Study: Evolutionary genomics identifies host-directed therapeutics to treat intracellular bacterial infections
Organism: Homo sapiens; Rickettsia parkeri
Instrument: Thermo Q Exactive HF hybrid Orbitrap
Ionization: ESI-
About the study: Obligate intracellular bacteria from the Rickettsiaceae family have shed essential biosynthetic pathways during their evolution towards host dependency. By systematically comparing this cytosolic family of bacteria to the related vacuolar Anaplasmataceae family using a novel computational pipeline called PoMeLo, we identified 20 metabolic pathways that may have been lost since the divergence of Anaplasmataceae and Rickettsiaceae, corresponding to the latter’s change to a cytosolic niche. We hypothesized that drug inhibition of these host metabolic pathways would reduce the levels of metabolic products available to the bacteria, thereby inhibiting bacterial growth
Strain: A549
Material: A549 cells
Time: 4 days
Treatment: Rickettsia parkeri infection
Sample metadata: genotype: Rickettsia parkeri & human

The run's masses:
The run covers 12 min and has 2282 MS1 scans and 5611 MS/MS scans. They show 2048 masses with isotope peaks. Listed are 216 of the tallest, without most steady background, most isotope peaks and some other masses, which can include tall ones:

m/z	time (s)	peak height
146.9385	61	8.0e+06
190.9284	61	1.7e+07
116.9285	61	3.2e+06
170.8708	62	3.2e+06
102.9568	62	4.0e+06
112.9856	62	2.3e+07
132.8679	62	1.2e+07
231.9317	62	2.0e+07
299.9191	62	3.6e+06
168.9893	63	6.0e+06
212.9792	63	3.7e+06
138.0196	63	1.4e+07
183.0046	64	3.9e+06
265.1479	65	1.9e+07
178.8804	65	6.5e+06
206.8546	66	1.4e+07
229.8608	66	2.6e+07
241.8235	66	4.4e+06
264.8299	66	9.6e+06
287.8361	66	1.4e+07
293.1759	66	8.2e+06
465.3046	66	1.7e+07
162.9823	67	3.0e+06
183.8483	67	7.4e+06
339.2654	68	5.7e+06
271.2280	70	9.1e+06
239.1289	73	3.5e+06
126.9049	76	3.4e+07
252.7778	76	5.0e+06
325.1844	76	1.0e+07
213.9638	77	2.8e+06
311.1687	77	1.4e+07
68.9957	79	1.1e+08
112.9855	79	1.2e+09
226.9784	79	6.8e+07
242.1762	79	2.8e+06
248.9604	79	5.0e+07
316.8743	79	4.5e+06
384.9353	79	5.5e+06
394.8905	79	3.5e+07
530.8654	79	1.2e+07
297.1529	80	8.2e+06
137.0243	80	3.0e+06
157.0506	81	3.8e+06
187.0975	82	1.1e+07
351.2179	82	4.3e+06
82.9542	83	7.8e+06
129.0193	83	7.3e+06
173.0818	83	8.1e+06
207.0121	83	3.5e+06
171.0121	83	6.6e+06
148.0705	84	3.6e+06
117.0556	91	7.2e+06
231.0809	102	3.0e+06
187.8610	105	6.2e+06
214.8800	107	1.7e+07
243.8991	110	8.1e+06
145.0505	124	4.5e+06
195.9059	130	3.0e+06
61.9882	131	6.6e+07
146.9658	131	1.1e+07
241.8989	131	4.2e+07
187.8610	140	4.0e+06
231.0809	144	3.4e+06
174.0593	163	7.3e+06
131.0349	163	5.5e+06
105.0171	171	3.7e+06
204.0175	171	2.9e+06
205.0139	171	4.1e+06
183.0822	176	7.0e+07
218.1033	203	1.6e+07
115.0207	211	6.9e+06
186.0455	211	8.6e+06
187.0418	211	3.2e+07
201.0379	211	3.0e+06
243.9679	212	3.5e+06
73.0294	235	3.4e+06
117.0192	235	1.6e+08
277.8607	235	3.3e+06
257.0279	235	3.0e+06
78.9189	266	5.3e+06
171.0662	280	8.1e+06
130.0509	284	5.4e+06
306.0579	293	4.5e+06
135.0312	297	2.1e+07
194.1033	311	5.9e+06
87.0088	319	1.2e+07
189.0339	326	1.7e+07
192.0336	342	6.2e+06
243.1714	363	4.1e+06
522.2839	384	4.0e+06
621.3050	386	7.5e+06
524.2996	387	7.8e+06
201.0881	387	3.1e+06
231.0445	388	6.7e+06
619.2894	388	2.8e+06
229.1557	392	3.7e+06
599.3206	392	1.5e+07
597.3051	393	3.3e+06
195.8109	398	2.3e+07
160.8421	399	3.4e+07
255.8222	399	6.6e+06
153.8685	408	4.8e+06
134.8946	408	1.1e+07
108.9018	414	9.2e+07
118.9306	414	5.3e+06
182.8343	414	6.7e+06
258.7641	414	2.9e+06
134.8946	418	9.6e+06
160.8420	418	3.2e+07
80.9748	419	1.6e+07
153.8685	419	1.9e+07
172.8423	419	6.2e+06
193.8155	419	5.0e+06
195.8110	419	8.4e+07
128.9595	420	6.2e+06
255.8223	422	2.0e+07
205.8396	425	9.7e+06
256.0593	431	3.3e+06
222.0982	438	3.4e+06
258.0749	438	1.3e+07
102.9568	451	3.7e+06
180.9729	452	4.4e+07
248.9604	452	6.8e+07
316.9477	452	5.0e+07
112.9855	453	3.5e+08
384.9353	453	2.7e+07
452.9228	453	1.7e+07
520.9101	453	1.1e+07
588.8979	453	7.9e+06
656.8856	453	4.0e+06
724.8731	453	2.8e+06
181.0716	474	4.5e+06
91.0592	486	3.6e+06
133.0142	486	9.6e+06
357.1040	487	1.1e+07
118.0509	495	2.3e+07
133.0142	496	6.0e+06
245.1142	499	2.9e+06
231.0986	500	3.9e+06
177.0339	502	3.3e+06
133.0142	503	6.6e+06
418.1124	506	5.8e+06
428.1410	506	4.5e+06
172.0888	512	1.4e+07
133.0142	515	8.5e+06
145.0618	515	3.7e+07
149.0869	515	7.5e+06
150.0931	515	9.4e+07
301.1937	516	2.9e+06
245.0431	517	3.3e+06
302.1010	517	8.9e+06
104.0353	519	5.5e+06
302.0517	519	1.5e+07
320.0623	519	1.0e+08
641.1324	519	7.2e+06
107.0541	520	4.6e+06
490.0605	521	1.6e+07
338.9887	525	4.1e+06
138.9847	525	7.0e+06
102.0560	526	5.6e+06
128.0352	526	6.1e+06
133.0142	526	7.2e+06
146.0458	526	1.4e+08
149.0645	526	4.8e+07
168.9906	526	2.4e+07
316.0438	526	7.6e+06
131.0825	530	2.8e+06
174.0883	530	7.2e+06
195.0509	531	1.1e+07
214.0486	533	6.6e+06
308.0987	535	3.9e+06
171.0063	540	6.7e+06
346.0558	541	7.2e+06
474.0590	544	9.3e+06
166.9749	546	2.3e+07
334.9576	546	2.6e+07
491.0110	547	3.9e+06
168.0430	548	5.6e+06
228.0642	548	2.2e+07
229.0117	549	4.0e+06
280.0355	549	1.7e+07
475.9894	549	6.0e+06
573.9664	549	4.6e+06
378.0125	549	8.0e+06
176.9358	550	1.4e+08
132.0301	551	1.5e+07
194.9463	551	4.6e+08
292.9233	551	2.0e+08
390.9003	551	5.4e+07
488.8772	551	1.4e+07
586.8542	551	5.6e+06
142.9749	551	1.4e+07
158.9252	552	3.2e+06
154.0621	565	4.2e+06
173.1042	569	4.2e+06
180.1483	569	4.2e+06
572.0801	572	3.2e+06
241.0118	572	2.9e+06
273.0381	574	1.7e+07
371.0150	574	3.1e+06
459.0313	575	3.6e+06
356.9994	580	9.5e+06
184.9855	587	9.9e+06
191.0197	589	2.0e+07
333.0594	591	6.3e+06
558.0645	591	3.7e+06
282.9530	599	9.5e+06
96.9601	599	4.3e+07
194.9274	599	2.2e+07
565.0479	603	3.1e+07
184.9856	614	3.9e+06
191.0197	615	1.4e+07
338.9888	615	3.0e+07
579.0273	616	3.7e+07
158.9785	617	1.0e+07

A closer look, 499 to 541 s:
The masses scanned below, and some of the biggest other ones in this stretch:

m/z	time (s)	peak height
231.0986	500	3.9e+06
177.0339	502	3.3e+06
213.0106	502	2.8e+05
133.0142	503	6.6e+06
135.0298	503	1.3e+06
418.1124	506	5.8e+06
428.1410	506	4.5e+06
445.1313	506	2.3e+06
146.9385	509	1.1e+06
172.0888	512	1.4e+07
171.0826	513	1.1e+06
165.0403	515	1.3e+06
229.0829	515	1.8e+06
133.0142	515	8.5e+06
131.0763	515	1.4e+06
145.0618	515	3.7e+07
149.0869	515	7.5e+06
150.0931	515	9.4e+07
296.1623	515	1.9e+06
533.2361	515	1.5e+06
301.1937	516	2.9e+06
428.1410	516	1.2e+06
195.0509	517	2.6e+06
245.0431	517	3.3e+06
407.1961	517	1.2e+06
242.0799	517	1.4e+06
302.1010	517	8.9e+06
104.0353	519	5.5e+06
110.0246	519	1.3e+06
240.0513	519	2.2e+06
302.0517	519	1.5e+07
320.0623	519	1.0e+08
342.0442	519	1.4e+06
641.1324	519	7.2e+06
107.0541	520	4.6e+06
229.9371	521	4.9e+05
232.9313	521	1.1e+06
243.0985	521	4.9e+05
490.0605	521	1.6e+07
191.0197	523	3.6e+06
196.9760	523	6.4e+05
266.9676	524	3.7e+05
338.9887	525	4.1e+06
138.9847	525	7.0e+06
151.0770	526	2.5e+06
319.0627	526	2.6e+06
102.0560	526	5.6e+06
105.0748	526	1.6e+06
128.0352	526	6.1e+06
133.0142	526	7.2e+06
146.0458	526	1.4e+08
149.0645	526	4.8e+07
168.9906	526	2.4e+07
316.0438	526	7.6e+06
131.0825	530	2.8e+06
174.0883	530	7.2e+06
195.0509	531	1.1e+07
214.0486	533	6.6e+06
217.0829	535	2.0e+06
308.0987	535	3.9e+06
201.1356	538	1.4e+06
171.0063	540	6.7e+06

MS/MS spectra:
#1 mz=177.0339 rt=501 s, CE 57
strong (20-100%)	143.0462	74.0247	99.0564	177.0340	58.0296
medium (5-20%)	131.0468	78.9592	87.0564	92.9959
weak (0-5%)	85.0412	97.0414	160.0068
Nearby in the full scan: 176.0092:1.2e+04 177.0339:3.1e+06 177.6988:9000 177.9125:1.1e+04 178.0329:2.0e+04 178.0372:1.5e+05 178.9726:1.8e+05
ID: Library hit: Cys-gly; C5H10N2O3S; [M-H]-; C(=O)(O)CN=C(O)C(N)CS.
Annotated peaks:
- m/z 58.0296 C2H4NO-
- m/z 74.0247 C2H4NO2- glycinate
- m/z 99.0564 C4H7N2O- loss of CH2O2S
- m/z 131.0468 C4H7N2O3- loss of CH2S
- m/z 143.0462 C5H7N2O3- loss of H2S
- m/z 177.0340 precursor

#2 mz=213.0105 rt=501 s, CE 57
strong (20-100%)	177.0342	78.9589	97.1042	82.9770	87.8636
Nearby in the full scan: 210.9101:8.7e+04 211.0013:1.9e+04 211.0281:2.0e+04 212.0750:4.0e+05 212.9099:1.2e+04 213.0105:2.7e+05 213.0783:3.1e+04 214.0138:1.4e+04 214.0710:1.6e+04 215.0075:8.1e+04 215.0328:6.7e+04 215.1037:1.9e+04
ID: Comes out with scan 1, and the two masses fit one molecule, C5H10N2O3S, as [M-H]- there and [M+Cl]- here. That would make the ion C5H10ClN2O3S-.
Annotated peaks:
- m/z 78.9589 CClO2-
- m/z 177.0342 C5H9N2O3S- loss of HCl
Possible structures for C5H10N2O3S [M+Cl]- (probability):
- Cys-gly, NC(CS)C(=O)NCC(=O)O, p=0.27
- something else, p=0.73

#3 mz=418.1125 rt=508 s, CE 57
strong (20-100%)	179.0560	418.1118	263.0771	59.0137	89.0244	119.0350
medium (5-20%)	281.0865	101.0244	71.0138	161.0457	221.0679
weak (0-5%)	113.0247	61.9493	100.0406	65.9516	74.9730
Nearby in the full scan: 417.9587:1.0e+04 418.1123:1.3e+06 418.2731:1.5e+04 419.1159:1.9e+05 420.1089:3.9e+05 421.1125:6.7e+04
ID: Tentative: Gal.beta.1-4GlcNAc (C14H25NO11, [M+Cl]-), OCC1OC(O)C(NC(C)=O)C(O)C1OC1OC(CO)C(O)C(O)C1O, or a close isomer.
Annotated peaks:
- m/z 59.0137 C2H3O2-
- m/z 71.0138 C3H3O2-
- m/z 89.0244 C3H5O3-
- m/z 101.0244 C4H5O3-
- m/z 113.0247 C5H5O3-
- m/z 119.0350 C4H7O4-
- m/z 161.0457 C6H9O5-
- m/z 179.0560 C6H11O6-
- m/z 418.1118 precursor

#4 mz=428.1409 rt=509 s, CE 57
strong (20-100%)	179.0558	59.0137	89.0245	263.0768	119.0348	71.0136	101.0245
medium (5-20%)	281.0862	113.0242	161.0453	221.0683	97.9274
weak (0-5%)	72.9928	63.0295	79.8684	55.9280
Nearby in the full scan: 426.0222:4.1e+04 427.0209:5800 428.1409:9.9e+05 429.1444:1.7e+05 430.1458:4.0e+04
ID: Appears at about the same time as scan 3, and together they fit one molecule, C14H25NO11, as [M+Cl]- there and [M+HCOO]- here. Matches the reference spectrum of Gal.beta.1-4GlcNAc. Formula C14H25NO11, ion [M+HCOO]-, structure CC(=O)NC1C(O)OC(CO)C(OC2OC(CO)C(O)C(O)C2O)C1O. Stereochemistry is not determined. Belongs to Organic oxygen compounds > Organooxygen compounds.
Annotated peaks:
- m/z 59.0137 C2H3O2-
- m/z 71.0136 C3H3O2-
- m/z 89.0245 C3H5O3-
- m/z 101.0245 C4H5O3-
- m/z 113.0242 C5H5O3-
- m/z 119.0348 C4H7O4-
- m/z 161.0453 C6H9O5-
- m/z 179.0558 C6H11O6-
- m/z 263.0768 C10H15O8-

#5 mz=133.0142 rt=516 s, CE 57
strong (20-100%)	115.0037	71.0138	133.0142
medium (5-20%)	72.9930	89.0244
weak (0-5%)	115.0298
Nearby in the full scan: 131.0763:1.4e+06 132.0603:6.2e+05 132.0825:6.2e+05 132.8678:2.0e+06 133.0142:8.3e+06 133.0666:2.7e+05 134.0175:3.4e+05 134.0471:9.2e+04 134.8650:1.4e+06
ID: Ion formula C4H5O5-; adduct and structure open. (p = 1.00). Likely class: Hydroxy acids and derivatives.
Annotated peaks:
- m/z 71.0138 C3H3O2- loss of CH2O3
- m/z 72.9930 C2HO3- loss of C2H4O2
- m/z 89.0244 C3H5O3- loss of CO2
- m/z 115.0037 C4H3O4- loss of H2O
- m/z 133.0142 precursor

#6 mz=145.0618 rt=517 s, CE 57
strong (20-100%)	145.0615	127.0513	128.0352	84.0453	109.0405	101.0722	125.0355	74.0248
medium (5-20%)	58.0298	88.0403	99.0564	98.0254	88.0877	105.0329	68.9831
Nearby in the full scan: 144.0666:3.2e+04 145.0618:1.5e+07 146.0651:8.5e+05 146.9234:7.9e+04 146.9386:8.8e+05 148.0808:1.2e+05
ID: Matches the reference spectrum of Glutamine. Formula C5H10N2O3, ion [M-H]-, structure C(CC(N)C(=O)O)C(=N)O. The spectrum does not separate it from Ala-gly (CC(N)C(=O)NCC(=O)O).
Annotated peaks:
- m/z 58.0298 C2H4NO- loss of C3H5NO2
- m/z 74.0248 C2H4NO2- loss of C3H5NO
- m/z 84.0453 C4H6NO- loss of CH3NO2
- m/z 98.0254 C4H4NO2- loss of CH5NO
- m/z 101.0722 C4H9N2O- loss of CO2
- m/z 109.0405 C5H5N2O- loss of 2 H2O
- m/z 127.0513 C5H7N2O2- loss of H2O
- m/z 128.0352 C5H6NO3- loss of NH3
- m/z 145.0615 precursor

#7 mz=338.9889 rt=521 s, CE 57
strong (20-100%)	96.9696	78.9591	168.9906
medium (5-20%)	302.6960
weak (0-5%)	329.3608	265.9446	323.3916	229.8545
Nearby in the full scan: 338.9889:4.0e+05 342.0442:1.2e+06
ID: Ion formula C6H13O12P2-; adduct and structure open. (p = 1.00).
Annotated peaks:
- m/z 78.9591 O3P-
- m/z 96.9696 H2O4P-
- m/z 168.9906 C3H6O6P-

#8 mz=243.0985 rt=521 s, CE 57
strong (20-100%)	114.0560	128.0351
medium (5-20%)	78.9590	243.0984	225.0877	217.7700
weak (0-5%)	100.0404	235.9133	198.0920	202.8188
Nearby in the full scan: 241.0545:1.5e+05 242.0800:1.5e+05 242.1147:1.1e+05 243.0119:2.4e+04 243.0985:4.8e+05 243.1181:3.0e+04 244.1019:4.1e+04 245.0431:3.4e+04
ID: Ion formula C10H15N2O5-; adduct and structure open. (p = 1.00). Likely class: Carboxylic acids and derivatives.
Annotated peaks:
- m/z 100.0404 C4H6NO2-
- m/z 114.0560 C5H8NO2-
- m/z 128.0351 C5H6NO3-
- m/z 225.0877 C10H13N2O4- loss of H2O
- m/z 243.0984 precursor

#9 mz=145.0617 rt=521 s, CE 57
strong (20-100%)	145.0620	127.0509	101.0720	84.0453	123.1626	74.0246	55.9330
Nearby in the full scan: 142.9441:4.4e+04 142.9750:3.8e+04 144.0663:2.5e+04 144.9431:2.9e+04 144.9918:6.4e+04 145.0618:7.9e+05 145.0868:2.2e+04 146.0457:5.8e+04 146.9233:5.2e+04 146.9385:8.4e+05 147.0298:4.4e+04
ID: Ion formula C5H9N2O3-; adduct and structure open. (p = 1.00). Likely class: Carboxylic acids and derivatives.
Annotated peaks:
- m/z 74.0246 C2H4NO2- loss of C3H5NO
- m/z 84.0453 C4H6NO- loss of CH3NO2
- m/z 101.0720 C4H9N2O- loss of CO2
- m/z 127.0509 C5H7N2O2- loss of H2O
- m/z 145.0620 precursor

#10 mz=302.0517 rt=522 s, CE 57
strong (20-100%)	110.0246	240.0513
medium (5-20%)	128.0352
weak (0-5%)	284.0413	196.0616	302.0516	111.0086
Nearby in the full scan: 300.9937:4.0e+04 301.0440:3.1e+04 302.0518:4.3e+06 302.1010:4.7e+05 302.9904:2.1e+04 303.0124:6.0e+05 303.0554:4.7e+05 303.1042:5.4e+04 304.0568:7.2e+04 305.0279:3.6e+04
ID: Ion formula C11H12NO9-; adduct and structure open. (p = 1.00). Likely class: Carboxylic acids and derivatives.
Annotated peaks:
- m/z 110.0246 C5H4NO2-
- m/z 128.0352 C5H6NO3-
- m/z 240.0513 C10H10NO6- loss of CH2O3
- m/z 302.0516 precursor

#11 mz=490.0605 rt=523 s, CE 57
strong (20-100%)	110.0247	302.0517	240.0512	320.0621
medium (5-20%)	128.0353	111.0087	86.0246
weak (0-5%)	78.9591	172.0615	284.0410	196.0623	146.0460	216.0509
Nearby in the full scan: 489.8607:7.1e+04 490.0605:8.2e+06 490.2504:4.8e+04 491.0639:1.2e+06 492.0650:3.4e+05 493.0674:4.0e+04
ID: Formula only (level 4): C14H22NO16P, [M-H]-.
Annotated peaks:
- m/z 78.9591 O3P-
- m/z 86.0246 C3H4NO2-
- m/z 110.0247 C5H4NO2-
- m/z 111.0087 C5H3O3-
- m/z 128.0353 C5H6NO3-
- m/z 172.0615 C7H10NO4-
- m/z 240.0512 C10H10NO6-
- m/z 302.0517 C11H12NO9-
- m/z 320.0621 C11H14NO10-

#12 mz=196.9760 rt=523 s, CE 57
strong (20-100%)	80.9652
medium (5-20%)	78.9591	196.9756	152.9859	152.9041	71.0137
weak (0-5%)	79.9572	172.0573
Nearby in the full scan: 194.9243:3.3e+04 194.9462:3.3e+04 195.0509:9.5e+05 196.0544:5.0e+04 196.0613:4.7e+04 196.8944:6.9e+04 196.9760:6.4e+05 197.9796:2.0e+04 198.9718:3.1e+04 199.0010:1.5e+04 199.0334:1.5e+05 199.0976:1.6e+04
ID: Ion formula C4H5O7S-; adduct and structure open. (p = 1.00).
Annotated peaks:
- m/z 71.0137 C3H3O2-
- m/z 80.9652 HO3S-
- m/z 152.9859 C3H5O5S- loss of CO2
- m/z 196.9756 precursor

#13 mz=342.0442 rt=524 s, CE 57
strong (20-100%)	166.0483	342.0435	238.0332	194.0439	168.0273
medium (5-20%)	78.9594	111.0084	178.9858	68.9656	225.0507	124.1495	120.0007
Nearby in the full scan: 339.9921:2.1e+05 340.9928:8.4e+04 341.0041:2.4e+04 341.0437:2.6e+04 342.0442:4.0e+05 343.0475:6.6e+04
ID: Likely formula C11H15NO10 ([M+Na-2H]-, ion C11H13NNaO10-). (p = 0.93). Likely class: Carboxylic acids and derivatives. This ion alone may not settle the call.
Annotated peaks:
- m/z 111.0084 C5H3O3-
- m/z 166.0483 C6H9NNaO3-
- m/z 168.0273 C5H7NNaO4-
- m/z 194.0439 C7H9NNaO4-
- m/z 238.0332 C8H9NNaO6-
- m/z 342.0435 precursor

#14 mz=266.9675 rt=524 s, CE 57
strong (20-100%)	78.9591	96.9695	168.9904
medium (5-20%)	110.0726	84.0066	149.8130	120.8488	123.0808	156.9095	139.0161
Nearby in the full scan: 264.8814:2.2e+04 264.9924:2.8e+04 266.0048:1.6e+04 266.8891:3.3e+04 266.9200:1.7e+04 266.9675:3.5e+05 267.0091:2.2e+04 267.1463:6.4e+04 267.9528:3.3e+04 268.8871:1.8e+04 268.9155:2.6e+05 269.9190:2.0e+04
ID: Ion formula C3H9O10P2-; adduct and structure open. (p = 0.95).
Annotated peaks:
- m/z 78.9591 O3P-
- m/z 96.9695 H2O4P-
- m/z 168.9904 C3H6O6P- loss of H3PO4

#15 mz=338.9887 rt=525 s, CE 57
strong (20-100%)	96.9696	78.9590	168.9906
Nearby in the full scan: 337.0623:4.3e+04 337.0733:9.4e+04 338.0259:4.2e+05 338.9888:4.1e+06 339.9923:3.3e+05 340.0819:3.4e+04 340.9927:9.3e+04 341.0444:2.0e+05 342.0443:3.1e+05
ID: Ion formula C6H13O12P2-; adduct and structure open. (p = 1.00).
Annotated peaks:
- m/z 78.9590 O3P-
- m/z 96.9696 H2O4P-
- m/z 168.9906 C3H6O6P-

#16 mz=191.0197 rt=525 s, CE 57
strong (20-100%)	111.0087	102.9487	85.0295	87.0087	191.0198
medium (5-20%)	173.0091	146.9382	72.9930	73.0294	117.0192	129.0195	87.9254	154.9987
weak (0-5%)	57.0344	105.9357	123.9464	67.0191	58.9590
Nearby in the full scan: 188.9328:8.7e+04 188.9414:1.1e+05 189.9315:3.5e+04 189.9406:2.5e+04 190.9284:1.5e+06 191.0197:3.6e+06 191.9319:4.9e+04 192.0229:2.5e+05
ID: Likely formula C6H8O7 ([M-H]-, ion C6H7O7-). (p = 1.00). Likely class: Carboxylic acids and derivatives.
Annotated peaks:
- m/z 72.9930 C2HO3-
- m/z 73.0294 C3H5O2-
- m/z 85.0295 C4H5O2-
- m/z 87.0087 C3H3O3-
- m/z 111.0087 C5H3O3- loss of CH4O4
- m/z 117.0192 C4H5O4- loss of C2H2O3
- m/z 129.0195 C5H5O4- loss of CH2O3
- m/z 173.0091 C6H5O6- loss of H2O
- m/z 191.0198 precursor
Possible structures for C6H8O7 [M-H]- (probability):
- Citric acid, O=C(O)CC(O)(CC(=O)O)C(=O)O, p=0.28
- Isocitric acid, O=C(O)CC(C(=O)O)C(O)C(=O)O, p=0.14
- 2-(dioxiran-3-ylmethyl)-2-hydroxybutanedioic acid, O=C(O)CC(O)(CC1OO1)C(=O)O, p=0.03
- something else, p=0.55

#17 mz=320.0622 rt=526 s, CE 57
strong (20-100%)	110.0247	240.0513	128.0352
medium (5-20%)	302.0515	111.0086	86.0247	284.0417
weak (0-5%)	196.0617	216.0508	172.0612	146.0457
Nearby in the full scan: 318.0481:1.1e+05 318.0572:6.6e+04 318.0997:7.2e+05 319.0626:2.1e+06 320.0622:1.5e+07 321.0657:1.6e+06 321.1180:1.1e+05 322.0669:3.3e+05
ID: Elutes with scan 13, and the two masses fit one molecule, C11H15NO10, as [M+Na-2H]- there and [M-H]- here. So this ion is probably C11H14NO10-.
Annotated peaks:
- m/z 86.0247 C3H4NO2-
- m/z 110.0247 C5H4NO2-
- m/z 111.0086 C5H3O3-
- m/z 128.0352 C5H6NO3-
- m/z 196.0617 C9H10NO4-
- m/z 240.0513 C10H10NO6- loss of CH4O4
- m/z 284.0417 C11H10NO8- loss of 2 H2O
- m/z 302.0515 C11H12NO9- loss of H2O

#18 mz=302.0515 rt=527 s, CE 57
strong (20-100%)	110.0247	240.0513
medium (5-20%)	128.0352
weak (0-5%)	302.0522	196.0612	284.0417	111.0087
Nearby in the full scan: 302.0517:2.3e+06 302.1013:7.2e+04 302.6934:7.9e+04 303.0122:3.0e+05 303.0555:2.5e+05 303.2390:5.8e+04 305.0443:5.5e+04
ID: Ion formula C11H12NO9-; adduct and structure open. (p = 1.00). Likely class: Carboxylic acids and derivatives.
Annotated peaks:
- m/z 110.0247 C5H4NO2-
- m/z 128.0352 C5H6NO3-
- m/z 240.0513 C10H10NO6- loss of CH2O3
- m/z 302.0522 precursor

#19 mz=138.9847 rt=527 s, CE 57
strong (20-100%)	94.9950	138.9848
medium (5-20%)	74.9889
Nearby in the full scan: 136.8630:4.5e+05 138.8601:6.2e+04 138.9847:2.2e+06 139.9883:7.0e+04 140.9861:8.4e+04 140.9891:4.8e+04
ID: Likely formula C3H2F2O4 ([M-H]-, ion C3HF2O4-). (p = 0.97).
Annotated peaks:
- m/z 74.9889 C2FO2- loss of CHFO2
- m/z 94.9950 C2HF2O2- loss of CO2
- m/z 138.9848 precursor
Possible structures for C3H2F2O4 [M-H]- (probability):
- 2,2-difluoropropanedioic acid, O=C(O)C(F)(F)C(=O)O, p=0.45
- something else, p=0.55

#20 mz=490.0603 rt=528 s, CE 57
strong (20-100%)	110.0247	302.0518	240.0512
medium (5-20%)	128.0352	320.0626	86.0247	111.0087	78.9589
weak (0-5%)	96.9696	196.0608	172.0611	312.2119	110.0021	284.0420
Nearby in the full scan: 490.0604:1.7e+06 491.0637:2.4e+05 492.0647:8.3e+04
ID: Best formula C14H22NO16P as [M-H]-; not identified further.
Annotated peaks:
- m/z 78.9589 O3P-
- m/z 86.0247 C3H4NO2-
- m/z 110.0247 C5H4NO2-
- m/z 111.0087 C5H3O3-
- m/z 128.0352 C5H6NO3-
- m/z 240.0512 C10H10NO6-
- m/z 302.0518 C11H12NO9-
- m/z 320.0626 C11H14NO10-

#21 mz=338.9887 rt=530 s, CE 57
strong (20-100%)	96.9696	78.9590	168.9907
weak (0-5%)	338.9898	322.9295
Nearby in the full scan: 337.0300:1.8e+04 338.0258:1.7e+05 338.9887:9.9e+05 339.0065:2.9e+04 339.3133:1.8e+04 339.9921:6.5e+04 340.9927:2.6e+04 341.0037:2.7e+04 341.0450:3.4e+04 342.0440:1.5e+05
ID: Ion formula C6H13O12P2-; adduct and structure open. (p = 1.00).
Annotated peaks:
- m/z 78.9590 O3P-
- m/z 96.9696 H2O4P-
- m/z 168.9907 C3H6O6P-
- m/z 338.9898 precursor

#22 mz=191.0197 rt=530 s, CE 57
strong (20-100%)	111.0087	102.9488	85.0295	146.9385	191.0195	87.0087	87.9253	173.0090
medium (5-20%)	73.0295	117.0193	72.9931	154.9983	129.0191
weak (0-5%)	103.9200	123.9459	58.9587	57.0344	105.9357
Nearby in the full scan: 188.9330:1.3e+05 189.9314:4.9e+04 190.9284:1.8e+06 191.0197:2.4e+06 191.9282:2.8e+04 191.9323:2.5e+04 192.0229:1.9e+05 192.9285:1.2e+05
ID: Likely formula C6H8O7 ([M-H]-, ion C6H7O7-). (p = 1.00). Likely class: Carboxylic acids and derivatives.
Annotated peaks:
- m/z 72.9931 C2HO3-
- m/z 73.0295 C3H5O2-
- m/z 85.0295 C4H5O2-
- m/z 87.0087 C3H3O3-
- m/z 111.0087 C5H3O3- loss of CH4O4
- m/z 117.0193 C4H5O4- loss of C2H2O3
- m/z 129.0191 C5H5O4- loss of CH2O3
- m/z 173.0090 C6H5O6- loss of H2O
- m/z 191.0195 precursor
Possible structures for C6H8O7 [M-H]- (probability):
- Citric acid, O=C(O)CC(O)(CC(=O)O)C(=O)O, p=0.28
- Isocitric acid, O=C(O)CC(C(=O)O)C(O)C(=O)O, p=0.14
- 2-(dioxiran-3-ylmethyl)-2-hydroxybutanedioic acid, O=C(O)CC(O)(CC1OO1)C(=O)O, p=0.03
- something else, p=0.55

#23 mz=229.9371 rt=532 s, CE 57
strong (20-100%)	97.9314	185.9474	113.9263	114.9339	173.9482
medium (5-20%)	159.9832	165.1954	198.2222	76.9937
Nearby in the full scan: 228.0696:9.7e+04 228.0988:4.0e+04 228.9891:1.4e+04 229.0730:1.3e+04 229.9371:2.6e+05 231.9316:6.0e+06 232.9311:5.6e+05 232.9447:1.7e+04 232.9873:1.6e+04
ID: Likely inorganic or metal-containing ion. (p = 0.80)

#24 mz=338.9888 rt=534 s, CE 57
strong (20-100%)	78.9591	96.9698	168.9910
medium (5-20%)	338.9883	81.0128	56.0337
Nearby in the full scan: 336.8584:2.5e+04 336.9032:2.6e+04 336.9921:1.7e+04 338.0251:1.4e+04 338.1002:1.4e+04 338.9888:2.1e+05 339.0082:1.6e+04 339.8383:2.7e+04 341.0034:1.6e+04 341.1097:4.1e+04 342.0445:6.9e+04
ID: Ion formula C6H13O12P2-; adduct and structure open. (p = 1.00).
Annotated peaks:
- m/z 78.9591 O3P-
- m/z 96.9698 H2O4P-
- m/z 168.9910 C3H6O6P-
- m/z 338.9883 precursor

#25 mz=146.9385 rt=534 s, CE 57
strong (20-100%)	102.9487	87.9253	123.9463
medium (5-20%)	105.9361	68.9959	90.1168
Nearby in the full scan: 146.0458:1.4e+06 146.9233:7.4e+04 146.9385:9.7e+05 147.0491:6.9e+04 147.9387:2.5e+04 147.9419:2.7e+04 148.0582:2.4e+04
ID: Likely inorganic or metal-containing ion. (p = 0.80)

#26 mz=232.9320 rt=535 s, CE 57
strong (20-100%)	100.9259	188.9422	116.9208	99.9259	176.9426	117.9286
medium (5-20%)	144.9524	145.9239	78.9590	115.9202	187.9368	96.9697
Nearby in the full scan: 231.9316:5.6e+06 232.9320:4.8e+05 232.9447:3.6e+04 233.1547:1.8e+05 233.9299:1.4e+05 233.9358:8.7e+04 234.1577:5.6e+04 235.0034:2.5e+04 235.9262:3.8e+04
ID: Likely inorganic or metal-containing ion. (p = 0.80)

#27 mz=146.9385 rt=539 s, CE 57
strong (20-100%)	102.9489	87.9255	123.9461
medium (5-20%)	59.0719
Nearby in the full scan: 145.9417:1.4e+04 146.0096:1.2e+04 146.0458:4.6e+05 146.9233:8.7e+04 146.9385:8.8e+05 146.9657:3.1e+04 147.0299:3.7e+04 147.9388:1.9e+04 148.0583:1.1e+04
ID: Probably not a sample metabolite as such: iron adduct ion, FeC2H3O4-. (p = 0.96)

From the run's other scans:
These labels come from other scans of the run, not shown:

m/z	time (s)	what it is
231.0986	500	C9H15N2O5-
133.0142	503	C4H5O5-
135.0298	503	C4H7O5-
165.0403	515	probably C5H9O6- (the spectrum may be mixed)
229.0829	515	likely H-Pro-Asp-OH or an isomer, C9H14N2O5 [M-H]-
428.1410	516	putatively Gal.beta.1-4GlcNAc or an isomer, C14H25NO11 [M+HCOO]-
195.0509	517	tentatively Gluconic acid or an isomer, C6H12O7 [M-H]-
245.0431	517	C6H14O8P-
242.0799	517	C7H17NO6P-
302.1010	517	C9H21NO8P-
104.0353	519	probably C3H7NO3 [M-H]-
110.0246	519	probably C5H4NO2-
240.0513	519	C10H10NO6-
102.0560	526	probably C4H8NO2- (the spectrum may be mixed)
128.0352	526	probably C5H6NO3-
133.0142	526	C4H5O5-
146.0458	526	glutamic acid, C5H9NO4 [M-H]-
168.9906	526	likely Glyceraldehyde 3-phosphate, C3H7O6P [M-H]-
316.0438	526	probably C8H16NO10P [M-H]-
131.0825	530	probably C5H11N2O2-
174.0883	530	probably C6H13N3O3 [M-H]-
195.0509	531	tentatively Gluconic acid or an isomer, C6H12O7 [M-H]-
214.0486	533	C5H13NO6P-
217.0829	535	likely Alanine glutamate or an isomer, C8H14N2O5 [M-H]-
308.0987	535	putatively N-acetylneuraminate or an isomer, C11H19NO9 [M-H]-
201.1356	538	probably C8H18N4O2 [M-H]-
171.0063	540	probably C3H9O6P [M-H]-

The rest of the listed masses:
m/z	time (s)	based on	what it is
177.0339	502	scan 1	putatively Cys-gly, C5H10N2O3S [M-H]-
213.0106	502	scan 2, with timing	probably [M+Cl]- of the molecule that gives 177.0339 (putatively Cys-gly)
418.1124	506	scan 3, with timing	probably [M+Cl]- of the molecule that gives 428.1410 (putatively Gal.beta.1-4GlcNAc or an isomer)
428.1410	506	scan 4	putatively Gal.beta.1-4GlcNAc or an isomer, C14H25NO11 [M+HCOO]-
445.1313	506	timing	probably [M+NO3]- of the molecule that gives 428.1410 (putatively Gal.beta.1-4GlcNAc or an isomer)
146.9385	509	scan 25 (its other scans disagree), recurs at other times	probably an inorganic or metal-containing ion (perhaps background, or a peak's tail)
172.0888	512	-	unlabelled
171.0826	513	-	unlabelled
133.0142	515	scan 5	C4H5O5-
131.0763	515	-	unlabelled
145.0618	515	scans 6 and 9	putatively Glutamine or an isomer, C5H10N2O3 [M-H]-
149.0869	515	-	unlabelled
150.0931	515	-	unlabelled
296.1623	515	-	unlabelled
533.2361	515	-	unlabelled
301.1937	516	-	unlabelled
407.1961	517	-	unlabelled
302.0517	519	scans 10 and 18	C11H12NO9-
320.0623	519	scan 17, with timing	probably [M-H]- of the molecule that gives 342.0442 (C11H15NO10)
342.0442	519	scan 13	probably C11H15NO10 [M+Na-2H]-
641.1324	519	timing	probably [2M-H]- of the molecule that gives 342.0442 (C11H15NO10)
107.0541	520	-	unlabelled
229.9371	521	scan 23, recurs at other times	probably an inorganic or metal-containing ion (perhaps background, or a peak's tail)
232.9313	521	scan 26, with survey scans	probably an isotope peak of 231.9316
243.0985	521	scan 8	C10H15N2O5-
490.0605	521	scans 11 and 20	probably C14H22NO16P [M-H]-
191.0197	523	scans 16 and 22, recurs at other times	probably C6H8O7 [M-H]- (perhaps background, or a peak's tail)
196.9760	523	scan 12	C4H5O7S-
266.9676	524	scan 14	C3H9O10P2-
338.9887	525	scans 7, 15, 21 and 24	C6H13O12P2-
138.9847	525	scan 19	probably C3H2F2O4 [M-H]-
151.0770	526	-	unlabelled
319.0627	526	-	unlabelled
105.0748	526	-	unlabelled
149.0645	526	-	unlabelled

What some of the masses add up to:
- At 502 s, 2 masses probably come from one molecule, putatively Cys-gly (C5H10N2O3S): 177.0339 [M-H]- and 213.0106 [M+Cl]-.
- At 506 s, 3 masses probably come from one molecule, putatively Gal.beta.1-4GlcNAc or an isomer (C14H25NO11): 428.1410 [M+HCOO]-, 418.1124 [M+Cl]- and 445.1313 [M+NO3]-.
- At 519 s, 3 masses probably come from one molecule, C11H15NO10: 342.0442 [M+Na-2H]-, 320.0623 [M-H]- and 641.1324 [2M-H]-.